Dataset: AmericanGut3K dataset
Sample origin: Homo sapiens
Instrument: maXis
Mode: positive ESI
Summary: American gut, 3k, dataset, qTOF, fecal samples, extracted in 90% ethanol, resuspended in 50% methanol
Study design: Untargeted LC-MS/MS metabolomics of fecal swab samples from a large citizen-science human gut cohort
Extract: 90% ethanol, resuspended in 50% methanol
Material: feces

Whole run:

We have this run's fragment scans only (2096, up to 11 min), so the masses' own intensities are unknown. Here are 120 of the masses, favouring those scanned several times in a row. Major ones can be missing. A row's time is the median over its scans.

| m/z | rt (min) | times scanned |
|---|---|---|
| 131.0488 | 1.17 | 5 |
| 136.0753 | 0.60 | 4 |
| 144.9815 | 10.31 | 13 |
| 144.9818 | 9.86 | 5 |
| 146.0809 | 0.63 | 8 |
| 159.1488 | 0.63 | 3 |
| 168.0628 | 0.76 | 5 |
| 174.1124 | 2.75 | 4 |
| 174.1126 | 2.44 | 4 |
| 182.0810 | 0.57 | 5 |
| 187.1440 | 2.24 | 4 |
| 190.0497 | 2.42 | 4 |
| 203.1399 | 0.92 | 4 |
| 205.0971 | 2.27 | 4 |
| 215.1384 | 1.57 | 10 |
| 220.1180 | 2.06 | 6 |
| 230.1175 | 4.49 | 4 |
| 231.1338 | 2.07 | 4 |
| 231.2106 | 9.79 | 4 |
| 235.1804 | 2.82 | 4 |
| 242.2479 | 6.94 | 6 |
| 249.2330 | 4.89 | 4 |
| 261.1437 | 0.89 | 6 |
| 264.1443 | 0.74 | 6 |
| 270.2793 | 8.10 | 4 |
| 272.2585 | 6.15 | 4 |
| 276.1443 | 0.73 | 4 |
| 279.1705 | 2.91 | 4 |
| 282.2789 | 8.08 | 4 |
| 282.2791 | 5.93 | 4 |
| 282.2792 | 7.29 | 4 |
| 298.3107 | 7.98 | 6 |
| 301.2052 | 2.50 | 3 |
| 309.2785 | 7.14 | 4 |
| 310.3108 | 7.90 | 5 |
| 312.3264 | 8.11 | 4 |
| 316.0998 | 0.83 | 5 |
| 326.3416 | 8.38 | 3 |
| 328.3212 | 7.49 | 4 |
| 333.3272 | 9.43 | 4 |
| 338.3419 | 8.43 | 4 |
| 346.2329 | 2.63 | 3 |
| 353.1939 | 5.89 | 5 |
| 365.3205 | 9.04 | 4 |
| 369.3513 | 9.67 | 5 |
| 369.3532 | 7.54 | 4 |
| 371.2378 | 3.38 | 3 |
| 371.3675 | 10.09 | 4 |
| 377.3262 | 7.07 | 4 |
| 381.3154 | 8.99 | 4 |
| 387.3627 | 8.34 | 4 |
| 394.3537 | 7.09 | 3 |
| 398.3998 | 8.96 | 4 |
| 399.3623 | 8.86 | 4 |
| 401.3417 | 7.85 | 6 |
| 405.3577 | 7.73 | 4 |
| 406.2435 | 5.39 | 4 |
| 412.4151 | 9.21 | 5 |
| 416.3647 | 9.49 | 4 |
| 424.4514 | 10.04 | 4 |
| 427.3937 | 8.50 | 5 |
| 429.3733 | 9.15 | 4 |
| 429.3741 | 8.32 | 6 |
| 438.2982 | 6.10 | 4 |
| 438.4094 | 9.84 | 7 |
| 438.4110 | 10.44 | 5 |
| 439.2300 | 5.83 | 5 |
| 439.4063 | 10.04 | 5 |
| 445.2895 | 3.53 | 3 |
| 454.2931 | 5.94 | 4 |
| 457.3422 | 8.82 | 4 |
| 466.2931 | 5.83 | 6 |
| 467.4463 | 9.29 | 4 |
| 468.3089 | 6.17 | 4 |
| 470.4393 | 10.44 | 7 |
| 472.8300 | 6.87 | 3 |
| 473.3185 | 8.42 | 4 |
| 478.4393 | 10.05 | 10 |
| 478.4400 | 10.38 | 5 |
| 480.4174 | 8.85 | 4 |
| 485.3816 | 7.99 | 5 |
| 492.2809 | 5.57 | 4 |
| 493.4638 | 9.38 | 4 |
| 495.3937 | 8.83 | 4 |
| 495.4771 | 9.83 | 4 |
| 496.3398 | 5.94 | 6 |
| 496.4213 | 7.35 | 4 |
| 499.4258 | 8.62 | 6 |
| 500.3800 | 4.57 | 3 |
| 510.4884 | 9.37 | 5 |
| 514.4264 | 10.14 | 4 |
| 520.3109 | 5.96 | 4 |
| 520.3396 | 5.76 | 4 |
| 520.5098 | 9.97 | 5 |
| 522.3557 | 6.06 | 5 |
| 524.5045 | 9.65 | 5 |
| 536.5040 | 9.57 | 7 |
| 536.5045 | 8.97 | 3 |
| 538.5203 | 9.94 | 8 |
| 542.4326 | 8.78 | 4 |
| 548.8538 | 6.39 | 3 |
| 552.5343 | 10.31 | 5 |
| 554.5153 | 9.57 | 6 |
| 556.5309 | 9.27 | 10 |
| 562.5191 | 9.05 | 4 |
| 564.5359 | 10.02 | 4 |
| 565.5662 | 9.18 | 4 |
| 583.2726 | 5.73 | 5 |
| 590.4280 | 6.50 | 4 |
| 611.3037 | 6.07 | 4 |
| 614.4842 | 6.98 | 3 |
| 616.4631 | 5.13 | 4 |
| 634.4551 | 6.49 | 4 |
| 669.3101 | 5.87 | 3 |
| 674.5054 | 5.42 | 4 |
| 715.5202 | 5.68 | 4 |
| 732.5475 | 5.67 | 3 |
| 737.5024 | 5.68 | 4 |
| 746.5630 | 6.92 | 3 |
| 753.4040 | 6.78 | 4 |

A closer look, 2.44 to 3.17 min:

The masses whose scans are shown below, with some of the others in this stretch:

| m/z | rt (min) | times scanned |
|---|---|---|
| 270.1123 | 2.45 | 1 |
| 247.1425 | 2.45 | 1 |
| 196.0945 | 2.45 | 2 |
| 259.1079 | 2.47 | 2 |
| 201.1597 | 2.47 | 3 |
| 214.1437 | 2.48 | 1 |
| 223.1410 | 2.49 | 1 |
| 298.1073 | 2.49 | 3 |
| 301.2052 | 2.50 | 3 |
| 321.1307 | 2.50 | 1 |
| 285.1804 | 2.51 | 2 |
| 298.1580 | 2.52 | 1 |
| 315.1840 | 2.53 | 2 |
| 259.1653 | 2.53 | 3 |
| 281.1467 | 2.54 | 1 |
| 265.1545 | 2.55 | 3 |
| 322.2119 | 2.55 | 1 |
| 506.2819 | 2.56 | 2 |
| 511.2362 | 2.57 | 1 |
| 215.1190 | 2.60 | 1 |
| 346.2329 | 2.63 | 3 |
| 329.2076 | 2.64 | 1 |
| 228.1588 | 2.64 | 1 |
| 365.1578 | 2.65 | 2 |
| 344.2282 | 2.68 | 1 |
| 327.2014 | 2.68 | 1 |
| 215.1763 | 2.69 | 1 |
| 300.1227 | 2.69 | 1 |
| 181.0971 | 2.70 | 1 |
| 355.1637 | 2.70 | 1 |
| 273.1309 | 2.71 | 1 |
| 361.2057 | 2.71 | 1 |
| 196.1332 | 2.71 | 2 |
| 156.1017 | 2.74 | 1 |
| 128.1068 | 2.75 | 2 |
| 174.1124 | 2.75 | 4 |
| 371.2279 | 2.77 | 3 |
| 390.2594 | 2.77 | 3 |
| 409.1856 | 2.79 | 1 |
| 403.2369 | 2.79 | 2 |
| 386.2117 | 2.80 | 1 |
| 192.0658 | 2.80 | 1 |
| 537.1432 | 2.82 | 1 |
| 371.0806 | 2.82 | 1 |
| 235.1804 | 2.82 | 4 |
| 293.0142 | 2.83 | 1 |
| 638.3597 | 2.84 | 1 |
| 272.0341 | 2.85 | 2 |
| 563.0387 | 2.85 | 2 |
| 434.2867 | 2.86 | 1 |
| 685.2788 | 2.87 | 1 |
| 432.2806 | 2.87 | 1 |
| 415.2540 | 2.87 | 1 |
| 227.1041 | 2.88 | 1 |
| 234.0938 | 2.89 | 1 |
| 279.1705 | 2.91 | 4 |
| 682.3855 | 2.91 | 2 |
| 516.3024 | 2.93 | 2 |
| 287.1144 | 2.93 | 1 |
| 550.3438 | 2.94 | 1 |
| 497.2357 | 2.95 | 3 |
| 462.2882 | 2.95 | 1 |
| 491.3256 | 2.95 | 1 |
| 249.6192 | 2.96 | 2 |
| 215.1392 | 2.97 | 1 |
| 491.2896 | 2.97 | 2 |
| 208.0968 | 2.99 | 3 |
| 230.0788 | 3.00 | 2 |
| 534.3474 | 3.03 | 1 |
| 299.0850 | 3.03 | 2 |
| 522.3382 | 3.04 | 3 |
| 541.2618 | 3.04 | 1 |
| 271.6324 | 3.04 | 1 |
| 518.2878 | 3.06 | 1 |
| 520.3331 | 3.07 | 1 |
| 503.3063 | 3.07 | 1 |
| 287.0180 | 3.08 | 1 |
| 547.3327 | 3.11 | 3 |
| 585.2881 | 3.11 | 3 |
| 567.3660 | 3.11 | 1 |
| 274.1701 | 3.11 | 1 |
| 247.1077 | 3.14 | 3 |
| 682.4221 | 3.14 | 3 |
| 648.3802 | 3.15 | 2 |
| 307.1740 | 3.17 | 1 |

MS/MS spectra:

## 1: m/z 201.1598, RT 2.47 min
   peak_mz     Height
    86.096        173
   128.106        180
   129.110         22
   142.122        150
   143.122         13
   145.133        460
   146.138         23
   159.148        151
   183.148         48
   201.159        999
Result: Level 2: C10H20N2O2 | [M+H]+ | C(C)(=O)NCCCCCNC(=O)CC.
Peak assignments: 86.096 C5H12N+; 128.106 C7H14NO+ loss of C3H7NO; 142.122 C8H16NO+ (piece *CCCCCNC(=O)CC); 145.133 C7H17N2O+ (piece *NCCCCCNC(C)=O); 159.148 C8H19N2O+ loss of C2H2O; 183.148 C10H19N2O+ loss of H2O; 201.159 C10H21N2O2+ (precursor)

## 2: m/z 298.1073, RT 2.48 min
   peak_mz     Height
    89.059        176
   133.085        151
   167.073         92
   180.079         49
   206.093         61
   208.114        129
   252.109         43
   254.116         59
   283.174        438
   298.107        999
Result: Ion formula probably C17H16NO4+.

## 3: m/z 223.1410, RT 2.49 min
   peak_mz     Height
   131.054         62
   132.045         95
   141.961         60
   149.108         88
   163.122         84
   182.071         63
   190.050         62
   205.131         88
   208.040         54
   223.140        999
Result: Elutes with scan 1, and together they fit one molecule, C10H20N2O2, as [M+H]+ there and [M+Na]+ here. That would make the ion C10H20N2NaO2+.

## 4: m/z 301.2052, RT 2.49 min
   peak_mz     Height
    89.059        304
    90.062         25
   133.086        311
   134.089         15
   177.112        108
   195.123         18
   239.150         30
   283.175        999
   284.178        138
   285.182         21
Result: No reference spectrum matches. No formula scored well. Low-mass fragments fit 89.059 C4H9O2+. Often a marker: 89.059 (polyethylene glycol unit); isomers are possible.

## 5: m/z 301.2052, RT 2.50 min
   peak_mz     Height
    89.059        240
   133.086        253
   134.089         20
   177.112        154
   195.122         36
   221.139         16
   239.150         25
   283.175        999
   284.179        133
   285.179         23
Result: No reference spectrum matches. No formula scored well. Low-mass fragments fit 89.059 C4H9O2+. Often a marker: 89.059 (polyethylene glycol unit); isomers are possible.

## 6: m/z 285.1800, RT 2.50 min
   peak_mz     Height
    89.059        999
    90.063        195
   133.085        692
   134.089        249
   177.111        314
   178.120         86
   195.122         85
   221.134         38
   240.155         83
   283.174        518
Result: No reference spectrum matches. No formula scored well. Low-mass fragments fit 133.085 C6H13O3+, 89.059 C4H9O2+. Often a marker: 133.085 (polyethylene glycol unit), 89.059 (polyethylene glycol unit); isomers are possible.

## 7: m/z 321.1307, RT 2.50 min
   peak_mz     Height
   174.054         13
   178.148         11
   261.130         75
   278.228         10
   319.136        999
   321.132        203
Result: Ion formula probably C15H22NaO6+. This ion alone may not settle the call. Some main peaks are unassigned, so the spectrum may be mixed.

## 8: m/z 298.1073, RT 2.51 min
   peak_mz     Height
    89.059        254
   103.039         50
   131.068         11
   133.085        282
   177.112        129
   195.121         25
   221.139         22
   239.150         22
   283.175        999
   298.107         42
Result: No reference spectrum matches. No formula scored well. Low-mass fragments fit 133.085 C6H13O3+, 89.059 C4H9O2+. Often a marker: 133.085 (polyethylene glycol unit), 89.059 (polyethylene glycol unit); isomers are possible.

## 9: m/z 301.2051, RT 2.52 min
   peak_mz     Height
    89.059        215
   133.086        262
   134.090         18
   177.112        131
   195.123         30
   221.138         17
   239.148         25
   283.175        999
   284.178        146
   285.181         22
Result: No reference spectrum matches. No formula scored well. Low-mass fragments fit 89.059 C4H9O2+. Often a marker: 89.059 (polyethylene glycol unit); isomers are possible.

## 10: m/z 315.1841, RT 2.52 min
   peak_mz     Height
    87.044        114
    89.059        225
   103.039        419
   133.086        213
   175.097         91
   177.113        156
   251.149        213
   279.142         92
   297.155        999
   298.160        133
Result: Likely magnesium adduct ion: MgC15H31O3S+.

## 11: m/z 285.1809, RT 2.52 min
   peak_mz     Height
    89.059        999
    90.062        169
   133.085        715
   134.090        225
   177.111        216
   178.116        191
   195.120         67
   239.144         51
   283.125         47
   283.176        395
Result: Ion formula probably C14H25N2O4+. This ion alone may not settle the call.

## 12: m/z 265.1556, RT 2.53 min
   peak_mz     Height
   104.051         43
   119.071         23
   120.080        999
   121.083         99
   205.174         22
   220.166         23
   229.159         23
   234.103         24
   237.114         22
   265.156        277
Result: Likely Phenylalanylvaline, CC(C)C(NC(=O)C(N)Cc1ccccc1)C(=O)O or a close isomer (C14H20N2O3, [M+H]+). This scan alone may not settle the call.
Peak assignments: 120.080 C8H10N+; 265.156 C14H21N2O3+ (precursor)

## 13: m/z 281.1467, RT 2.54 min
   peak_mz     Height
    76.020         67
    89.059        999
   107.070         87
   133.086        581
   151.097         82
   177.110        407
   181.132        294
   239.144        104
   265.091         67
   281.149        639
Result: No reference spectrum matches. No formula scored well. Low-mass fragments fit 151.097 C7H11N4+, 133.086 C6H13O3+, 107.070 C4H11O3+, 89.059 C4H9O2+. Often a marker: 133.086 (polyethylene glycol unit), 89.059 (polyethylene glycol unit); isomers are possible.

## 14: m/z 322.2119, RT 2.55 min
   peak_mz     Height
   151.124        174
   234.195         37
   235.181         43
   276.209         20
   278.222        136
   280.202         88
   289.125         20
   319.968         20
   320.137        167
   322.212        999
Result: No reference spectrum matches. No formula scored well. Losses from the precursor: CO2 to 278.222.

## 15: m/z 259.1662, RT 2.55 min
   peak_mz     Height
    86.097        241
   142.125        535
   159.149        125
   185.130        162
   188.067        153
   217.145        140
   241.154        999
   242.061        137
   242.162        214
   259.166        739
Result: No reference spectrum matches. No formula scored well. Losses from the precursor: H2O to 241.154. Low-mass fragments fit 159.149 C8H19N2O+.

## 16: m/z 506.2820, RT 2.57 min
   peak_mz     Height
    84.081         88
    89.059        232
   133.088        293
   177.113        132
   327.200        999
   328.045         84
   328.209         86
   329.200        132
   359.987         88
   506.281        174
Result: Ion formula probably C20H44NO13+. This scan alone may not settle the call.
Peak assignments: 89.059 C4H9O2+; 327.200 C14H31O8+; 506.281 C20H44NO13+ (precursor)

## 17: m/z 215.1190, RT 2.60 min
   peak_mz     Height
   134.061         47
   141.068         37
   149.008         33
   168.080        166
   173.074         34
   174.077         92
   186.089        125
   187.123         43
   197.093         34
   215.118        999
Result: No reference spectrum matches. No formula scored well. Losses from the precursor: CO to 187.123.

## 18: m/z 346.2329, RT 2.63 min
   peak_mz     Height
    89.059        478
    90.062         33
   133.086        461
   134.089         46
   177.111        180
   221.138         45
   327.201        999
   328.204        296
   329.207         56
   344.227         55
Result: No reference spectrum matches. No formula scored well. Low-mass fragments fit 133.086 C6H13O3+, 89.059 C4H9O2+. Often a marker: 133.086 (polyethylene glycol unit), 89.059 (polyethylene glycol unit); isomers are possible.

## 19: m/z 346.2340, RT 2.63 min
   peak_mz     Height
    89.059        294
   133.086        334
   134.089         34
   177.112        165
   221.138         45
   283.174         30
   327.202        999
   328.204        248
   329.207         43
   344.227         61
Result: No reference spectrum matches. No formula scored well. Low-mass fragments fit 133.086 C6H13O3+, 89.059 C4H9O2+. Often a marker: 133.086 (polyethylene glycol unit), 89.059 (polyethylene glycol unit); isomers are possible.

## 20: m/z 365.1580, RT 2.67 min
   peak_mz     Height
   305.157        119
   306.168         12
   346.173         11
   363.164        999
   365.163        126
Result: Ion formula probably C14H30KO8+. This ion alone may not settle the call. Some main peaks are unassigned, so the spectrum may be mixed.

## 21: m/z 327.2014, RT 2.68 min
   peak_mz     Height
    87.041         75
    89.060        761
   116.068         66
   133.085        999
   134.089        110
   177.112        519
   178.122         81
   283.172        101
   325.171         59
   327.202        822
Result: Likely heptaethylene glycol, OCCOCCOCCOCCOCCOCCOCCO (C14H30O8, [M+H]+). This scan alone may not settle the call.
Peak assignments: 89.060 C4H9O2+ (piece *CCOCCO); 133.085 C6H13O3+ (piece *CCOCCOCCO); 327.202 C14H31O8+ (precursor)
Candidates for C14H30O8 [M+H]+, with the chance of each: heptaethylene glycol, OCCOCCOCCOCCOCCOCCOCCO: 0.79; none of these: 0.21

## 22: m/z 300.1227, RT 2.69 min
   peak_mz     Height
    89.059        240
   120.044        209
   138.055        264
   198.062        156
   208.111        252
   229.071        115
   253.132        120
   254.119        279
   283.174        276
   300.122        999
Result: Ion formula probably C17H18NO4+.

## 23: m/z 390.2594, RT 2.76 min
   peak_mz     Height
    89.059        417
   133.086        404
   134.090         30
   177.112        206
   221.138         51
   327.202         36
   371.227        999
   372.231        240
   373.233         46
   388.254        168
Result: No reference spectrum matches. No formula scored well. Low-mass fragments fit 133.086 C6H13O3+, 89.059 C4H9O2+. Often a marker: 133.086 (polyethylene glycol unit), 89.059 (polyethylene glycol unit); isomers are possible.

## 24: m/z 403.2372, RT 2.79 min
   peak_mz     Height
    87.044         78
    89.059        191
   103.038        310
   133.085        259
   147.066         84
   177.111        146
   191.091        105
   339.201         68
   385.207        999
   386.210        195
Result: Likely magnesium adduct ion: MgC14H36N4O6Na+.

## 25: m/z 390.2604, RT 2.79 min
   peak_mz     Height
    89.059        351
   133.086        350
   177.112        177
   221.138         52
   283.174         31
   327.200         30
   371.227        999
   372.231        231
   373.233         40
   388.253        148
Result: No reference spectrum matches. No formula scored well. Low-mass fragments fit 133.086 C6H13O3+, 89.059 C4H9O2+. Often a marker: 133.086 (polyethylene glycol unit), 89.059 (polyethylene glycol unit); isomers are possible.

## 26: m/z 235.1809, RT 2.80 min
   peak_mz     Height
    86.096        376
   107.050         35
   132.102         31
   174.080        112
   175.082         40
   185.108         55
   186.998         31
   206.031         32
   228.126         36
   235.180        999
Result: Ion formula probably C14H23N2O+.
Peak assignments: 86.096 C5H12N+; 107.050 C7H7O+; 235.180 C14H23N2O+ (precursor)

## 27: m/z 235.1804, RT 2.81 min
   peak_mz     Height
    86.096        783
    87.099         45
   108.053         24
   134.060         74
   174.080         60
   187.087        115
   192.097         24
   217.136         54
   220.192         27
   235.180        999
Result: Likely formula C14H22N2O ([M+H]+, ion C14H23N2O+).
Peak assignments: 86.096 C5H12N+; 134.060 C8H8NO+; 235.180 C14H23N2O+ (precursor)

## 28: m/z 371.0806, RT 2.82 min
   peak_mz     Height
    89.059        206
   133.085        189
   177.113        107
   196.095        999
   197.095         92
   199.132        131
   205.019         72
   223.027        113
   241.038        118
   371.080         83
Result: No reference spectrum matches. Tentative formulas, best first: C17H15N4O4S+ 0.10.

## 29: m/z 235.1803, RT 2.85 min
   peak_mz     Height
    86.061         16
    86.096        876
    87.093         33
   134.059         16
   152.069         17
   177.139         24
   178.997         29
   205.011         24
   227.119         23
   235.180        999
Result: Likely formula C14H22N2O ([M+H]+, ion C14H23N2O+). This scan alone may not settle the call.
Peak assignments: 86.096 C5H12N+; 235.180 C14H23N2O+ (precursor)

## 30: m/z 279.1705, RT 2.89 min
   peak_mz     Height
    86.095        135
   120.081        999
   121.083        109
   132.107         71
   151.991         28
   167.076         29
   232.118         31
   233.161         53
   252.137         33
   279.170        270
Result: Likely formula C15H22N2O3 ([M+H]+, ion C15H23N2O3+). Class: Carboxylic acids and derivatives. This scan alone may not settle the call.
Peak assignments: 120.081 C8H10N+; 279.170 C15H23N2O3+ (precursor)

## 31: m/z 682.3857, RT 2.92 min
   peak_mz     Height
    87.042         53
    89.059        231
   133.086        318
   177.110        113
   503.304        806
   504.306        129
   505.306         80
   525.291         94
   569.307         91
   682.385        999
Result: Ion formula probably C28H60NO17+. This ion alone may not settle the call.
Peak assignments: 89.059 C4H9O2+; 133.086 C6H13O3+; 503.304 C22H47O12+; 682.385 C28H60NO17+ (precursor)

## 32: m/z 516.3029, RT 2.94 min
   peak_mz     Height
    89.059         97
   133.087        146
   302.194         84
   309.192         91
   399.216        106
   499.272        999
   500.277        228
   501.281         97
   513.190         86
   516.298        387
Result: Ion formula probably C23H42N5O8+. The call may need more than this one scan.

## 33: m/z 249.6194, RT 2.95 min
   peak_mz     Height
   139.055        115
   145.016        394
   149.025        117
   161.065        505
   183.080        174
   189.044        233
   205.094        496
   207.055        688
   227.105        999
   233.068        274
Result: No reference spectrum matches. No formula scored well.

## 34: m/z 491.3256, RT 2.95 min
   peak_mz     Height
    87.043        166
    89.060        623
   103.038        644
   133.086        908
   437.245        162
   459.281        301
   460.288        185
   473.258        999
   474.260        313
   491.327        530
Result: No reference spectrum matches. No formula scored well. Low-mass fragments fit 89.060 C4H9O2+. Often a marker: 89.060 (polyethylene glycol unit); isomers are possible.

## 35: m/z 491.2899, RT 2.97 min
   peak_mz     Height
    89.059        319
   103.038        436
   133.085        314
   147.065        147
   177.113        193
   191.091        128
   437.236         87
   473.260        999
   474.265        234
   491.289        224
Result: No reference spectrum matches. No formula scored well. Low-mass fragments fit 147.065 C6H11O4+, 103.038 C4H7O3+, 89.059 C4H9O2+. Often a marker: 89.059 (polyethylene glycol unit); isomers are possible.

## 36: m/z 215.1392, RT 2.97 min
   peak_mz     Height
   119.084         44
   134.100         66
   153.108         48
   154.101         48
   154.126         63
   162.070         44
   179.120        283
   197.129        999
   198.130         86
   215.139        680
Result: Tentatively Dethiobiotin, CC1NC(=O)NC1CCCCCC(=O)O (C10H18N2O3, [M+H]+). The call may need more than this one scan.
Peak assignments: 197.129 C10H17N2O2+ loss of H2O; 215.139 C10H19N2O3+ (precursor)
Candidates for C10H18N2O3 [M+H]+, with the chance of each: Dethiobiotin, CC1NC(=O)NC1CCCCCC(=O)O: 0.64; none of these: 0.36

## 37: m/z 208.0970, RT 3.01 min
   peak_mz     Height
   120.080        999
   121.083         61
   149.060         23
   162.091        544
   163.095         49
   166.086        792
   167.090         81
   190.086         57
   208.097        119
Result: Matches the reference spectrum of N-acetylphenylalanine. Formula C11H13NO3, ion [M+H]+, structure CC(=O)NC(Cc1ccccc1)C(=O)O.
Peak assignments: 120.080 C8H10N+ phenylalanine immonium; 162.091 C10H12NO+ loss of CH2O2; 166.086 C9H12NO2+ loss of C2H2O; 190.086 C11H12NO2+ loss of H2O; 208.097 C11H14NO3+ (precursor)

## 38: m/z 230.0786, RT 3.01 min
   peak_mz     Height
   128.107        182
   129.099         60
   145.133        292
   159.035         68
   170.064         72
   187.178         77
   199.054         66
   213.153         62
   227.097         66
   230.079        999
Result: Appears at about the same time as scan 37, and the two masses fit one molecule, C11H13NO3, as [M+H]+ there and [M+Na]+ here. The ion is then C11H13NNaO3+.

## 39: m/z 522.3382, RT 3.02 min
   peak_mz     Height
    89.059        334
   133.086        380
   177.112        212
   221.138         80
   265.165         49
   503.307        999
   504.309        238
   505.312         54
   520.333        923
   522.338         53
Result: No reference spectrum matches. No formula scored well. Low-mass fragments fit 133.086 C6H13O3+, 89.059 C4H9O2+. Often a marker: 133.086 (polyethylene glycol unit), 89.059 (polyethylene glycol unit); isomers are possible.

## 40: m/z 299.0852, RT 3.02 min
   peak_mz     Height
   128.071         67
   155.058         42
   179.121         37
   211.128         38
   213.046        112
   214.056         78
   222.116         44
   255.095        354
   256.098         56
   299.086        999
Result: Ion formula probably C16H15N2O2S+. This scan alone may not settle the call.
Peak assignments: 128.071 C6H10NO2+; 255.095 C15H15N2S+ loss of CO2; 299.086 C16H15N2O2S+ (precursor)

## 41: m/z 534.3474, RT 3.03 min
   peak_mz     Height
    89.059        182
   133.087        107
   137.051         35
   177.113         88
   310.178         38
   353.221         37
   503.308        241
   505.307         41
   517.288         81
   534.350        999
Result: Ion formula probably C23H52NO12+. The call may need more than this one scan.

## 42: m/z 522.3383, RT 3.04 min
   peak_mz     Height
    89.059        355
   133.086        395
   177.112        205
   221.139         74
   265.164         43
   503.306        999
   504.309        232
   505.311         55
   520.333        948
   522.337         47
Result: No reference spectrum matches. No formula scored well. Low-mass fragments fit 133.086 C6H13O3+, 89.059 C4H9O2+. Often a marker: 133.086 (polyethylene glycol unit), 89.059 (polyethylene glycol unit); isomers are possible.

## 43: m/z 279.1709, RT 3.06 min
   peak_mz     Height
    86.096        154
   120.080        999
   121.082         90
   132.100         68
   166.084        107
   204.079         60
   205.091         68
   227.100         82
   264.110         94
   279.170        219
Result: Likely formula C15H22N2O3 ([M+H]+, ion C15H23N2O3+).
Peak assignments: 86.096 C5H12N+; 120.080 C8H10N+; 279.170 C15H23N2O3+ (precursor)

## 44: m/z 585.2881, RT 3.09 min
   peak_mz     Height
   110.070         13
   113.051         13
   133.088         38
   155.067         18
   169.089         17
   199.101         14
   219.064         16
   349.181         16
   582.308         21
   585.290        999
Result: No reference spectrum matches. No formula scored well.

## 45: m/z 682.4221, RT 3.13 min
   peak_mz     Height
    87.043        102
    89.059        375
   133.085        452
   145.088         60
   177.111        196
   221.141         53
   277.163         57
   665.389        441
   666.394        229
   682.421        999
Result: Likely formula C29H60O16 ([M+NH4]+, ion C29H64NO16+).
Peak assignments: 87.043 C4H7O2+; 89.059 C4H9O2+; 133.085 C6H13O3+; 221.141 C13H19NO2+•; 277.163 C13H25O6+; 682.421 C29H64NO16+ (precursor)
Candidates for C29H60O16 [M+NH4]+, with the chance of each: OCCOCCOCCOCCOCCOCCOCCOCC(O)COCCOCCOCCOCCOCCOCCO (in silico): 0.11; none of these: 0.89

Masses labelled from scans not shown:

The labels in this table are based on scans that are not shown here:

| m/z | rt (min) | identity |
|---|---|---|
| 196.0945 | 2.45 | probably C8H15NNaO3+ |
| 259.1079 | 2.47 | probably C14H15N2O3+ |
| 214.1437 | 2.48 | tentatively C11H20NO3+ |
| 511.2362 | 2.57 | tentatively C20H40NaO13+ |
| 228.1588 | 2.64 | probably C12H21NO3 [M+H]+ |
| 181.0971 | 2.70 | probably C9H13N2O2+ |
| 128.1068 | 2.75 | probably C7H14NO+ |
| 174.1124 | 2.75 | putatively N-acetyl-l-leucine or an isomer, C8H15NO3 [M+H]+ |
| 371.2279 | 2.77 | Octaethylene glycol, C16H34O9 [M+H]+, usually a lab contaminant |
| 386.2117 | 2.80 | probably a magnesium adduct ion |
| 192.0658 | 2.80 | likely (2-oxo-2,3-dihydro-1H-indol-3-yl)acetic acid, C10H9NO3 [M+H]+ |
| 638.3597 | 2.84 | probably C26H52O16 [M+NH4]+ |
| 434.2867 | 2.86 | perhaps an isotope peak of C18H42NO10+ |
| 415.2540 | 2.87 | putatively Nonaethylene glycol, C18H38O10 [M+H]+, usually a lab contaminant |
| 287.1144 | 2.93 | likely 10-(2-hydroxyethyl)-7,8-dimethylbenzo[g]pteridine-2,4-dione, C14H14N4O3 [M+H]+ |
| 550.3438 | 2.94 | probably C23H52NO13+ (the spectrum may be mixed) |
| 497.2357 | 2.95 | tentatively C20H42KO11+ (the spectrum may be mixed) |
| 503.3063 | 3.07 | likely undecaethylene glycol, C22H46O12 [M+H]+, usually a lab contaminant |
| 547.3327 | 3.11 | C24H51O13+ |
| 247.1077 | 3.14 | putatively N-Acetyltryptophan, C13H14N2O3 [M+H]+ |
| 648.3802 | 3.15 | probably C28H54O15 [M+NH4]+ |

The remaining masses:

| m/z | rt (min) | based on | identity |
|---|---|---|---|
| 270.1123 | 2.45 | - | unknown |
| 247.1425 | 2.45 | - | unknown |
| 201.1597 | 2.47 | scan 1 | putatively CCC(=O)NCCCCCNC(C)=O, C10H20N2O2 [M+H]+ |
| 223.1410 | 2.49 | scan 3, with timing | probably [M+Na]+ of the molecule that gives 201.1597 (putatively CCC(=O)NCCCCCNC(C)=O) |
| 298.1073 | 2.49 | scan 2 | tentatively C17H16NO4+ |
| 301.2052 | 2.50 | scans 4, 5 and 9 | unknown |
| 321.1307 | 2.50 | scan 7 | tentatively C15H22NaO6+ (the spectrum may be mixed) |
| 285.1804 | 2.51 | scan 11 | tentatively C14H25N2O4+ |
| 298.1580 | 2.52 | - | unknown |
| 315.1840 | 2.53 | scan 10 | probably a magnesium adduct ion |
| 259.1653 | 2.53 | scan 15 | unknown |
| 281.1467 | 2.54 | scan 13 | unknown |
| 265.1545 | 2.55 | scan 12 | likely Phenylalanylvaline or an isomer, C14H20N2O3 [M+H]+ |
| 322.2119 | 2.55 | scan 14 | unknown |
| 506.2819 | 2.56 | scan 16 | tentatively C20H44NO13+ |
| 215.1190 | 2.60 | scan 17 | unknown |
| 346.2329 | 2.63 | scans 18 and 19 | unknown |
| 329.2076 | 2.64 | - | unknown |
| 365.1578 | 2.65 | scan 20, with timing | probably [M+K]+ of the molecule that gives 327.2014 (likely heptaethylene glycol), usually a lab contaminant |
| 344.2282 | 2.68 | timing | probably [M+NH4]+ of the molecule that gives 327.2014 (likely heptaethylene glycol), usually a lab contaminant |
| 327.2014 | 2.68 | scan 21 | likely heptaethylene glycol, C14H30O8 [M+H]+, usually a lab contaminant |
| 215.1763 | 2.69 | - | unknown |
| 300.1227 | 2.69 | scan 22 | tentatively C17H18NO4+ |
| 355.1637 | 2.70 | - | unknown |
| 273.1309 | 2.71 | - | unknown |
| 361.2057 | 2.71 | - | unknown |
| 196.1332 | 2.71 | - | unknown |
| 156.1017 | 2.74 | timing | probably [M+H-H2O]+ of the molecule that gives 174.1124 (putatively N-acetyl-l-leucine or an isomer) |
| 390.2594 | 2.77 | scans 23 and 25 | unknown |
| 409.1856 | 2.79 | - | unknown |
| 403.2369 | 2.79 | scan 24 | probably a magnesium adduct ion |
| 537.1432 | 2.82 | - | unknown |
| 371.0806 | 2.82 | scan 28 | unknown |
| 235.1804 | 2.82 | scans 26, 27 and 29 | probably C14H22N2O [M+H]+ |
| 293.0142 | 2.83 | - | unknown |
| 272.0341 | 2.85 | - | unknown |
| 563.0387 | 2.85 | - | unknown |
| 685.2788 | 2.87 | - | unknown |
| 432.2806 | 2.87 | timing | probably [M+NH4]+ of the molecule that gives 415.2540 (putatively Nonaethylene glycol), usually a lab contaminant |
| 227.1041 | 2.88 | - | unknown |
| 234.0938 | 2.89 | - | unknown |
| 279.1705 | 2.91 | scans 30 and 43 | probably C15H22N2O3 [M+H]+ |
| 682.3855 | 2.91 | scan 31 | tentatively C28H60NO17+ |
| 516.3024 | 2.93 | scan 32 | tentatively C23H42N5O8+ |
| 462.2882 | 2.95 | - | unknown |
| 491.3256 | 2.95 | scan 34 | unknown |
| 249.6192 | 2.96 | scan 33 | unknown |
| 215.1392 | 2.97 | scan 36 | tentatively Dethiobiotin, C10H18N2O3 [M+H]+ |
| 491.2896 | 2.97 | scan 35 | unknown |
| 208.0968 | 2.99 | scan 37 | putatively N-acetylphenylalanine, C11H13NO3 [M+H]+ |
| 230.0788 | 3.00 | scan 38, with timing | probably [M+Na]+ of the molecule that gives 208.0968 (putatively N-acetylphenylalanine) |
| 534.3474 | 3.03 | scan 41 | tentatively C23H52NO12+ |
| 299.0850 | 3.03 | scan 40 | tentatively C16H15N2O2S+ |
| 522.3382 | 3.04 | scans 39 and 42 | unknown |
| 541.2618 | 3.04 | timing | probably [M+K]+ of the molecule that gives 503.3063 (likely undecaethylene glycol), usually a lab contaminant |
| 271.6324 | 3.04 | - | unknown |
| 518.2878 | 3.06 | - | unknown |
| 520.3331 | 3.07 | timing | probably [M+NH4]+ of the molecule that gives 503.3063 (likely undecaethylene glycol), usually a lab contaminant |
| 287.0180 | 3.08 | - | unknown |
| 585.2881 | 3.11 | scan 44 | unknown |
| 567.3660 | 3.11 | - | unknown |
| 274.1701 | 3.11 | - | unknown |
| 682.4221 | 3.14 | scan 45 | probably C29H60O16 [M+NH4]+ |
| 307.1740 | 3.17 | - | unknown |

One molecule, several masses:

- At 2.47 min, 2 masses probably come from one molecule, putatively CCC(=O)NCCCCCNC(C)=O (C10H20N2O2): 201.1597 [M+H]+ and 223.1410 [M+Na]+.
- At 2.68 min, 3 masses probably come from one molecule, likely heptaethylene glycol (C14H30O8), usually a lab contaminant: 327.2014 [M+H]+, 344.2282 [M+NH4]+ and 365.1578 [M+K]+.
- At 2.75 min, 2 masses probably come from one molecule, putatively N-acetyl-l-leucine or an isomer (C8H15NO3): 174.1124 [M+H]+ and 156.1017 [M+H-H2O]+.
- At 2.87 min, 2 masses probably come from one molecule, putatively Nonaethylene glycol (C18H38O10), usually a lab contaminant: 415.2540 [M+H]+ and 432.2806 [M+NH4]+.
- At 2.99 min, 2 masses probably come from one molecule, putatively N-acetylphenylalanine (C11H13NO3): 208.0968 [M+H]+ and 230.0788 [M+Na]+.
- At 3.07 min, 3 masses probably come from one molecule, likely undecaethylene glycol (C22H46O12), usually a lab contaminant: 503.3063 [M+H]+, 520.3331 [M+NH4]+ and 541.2618 [M+K]+.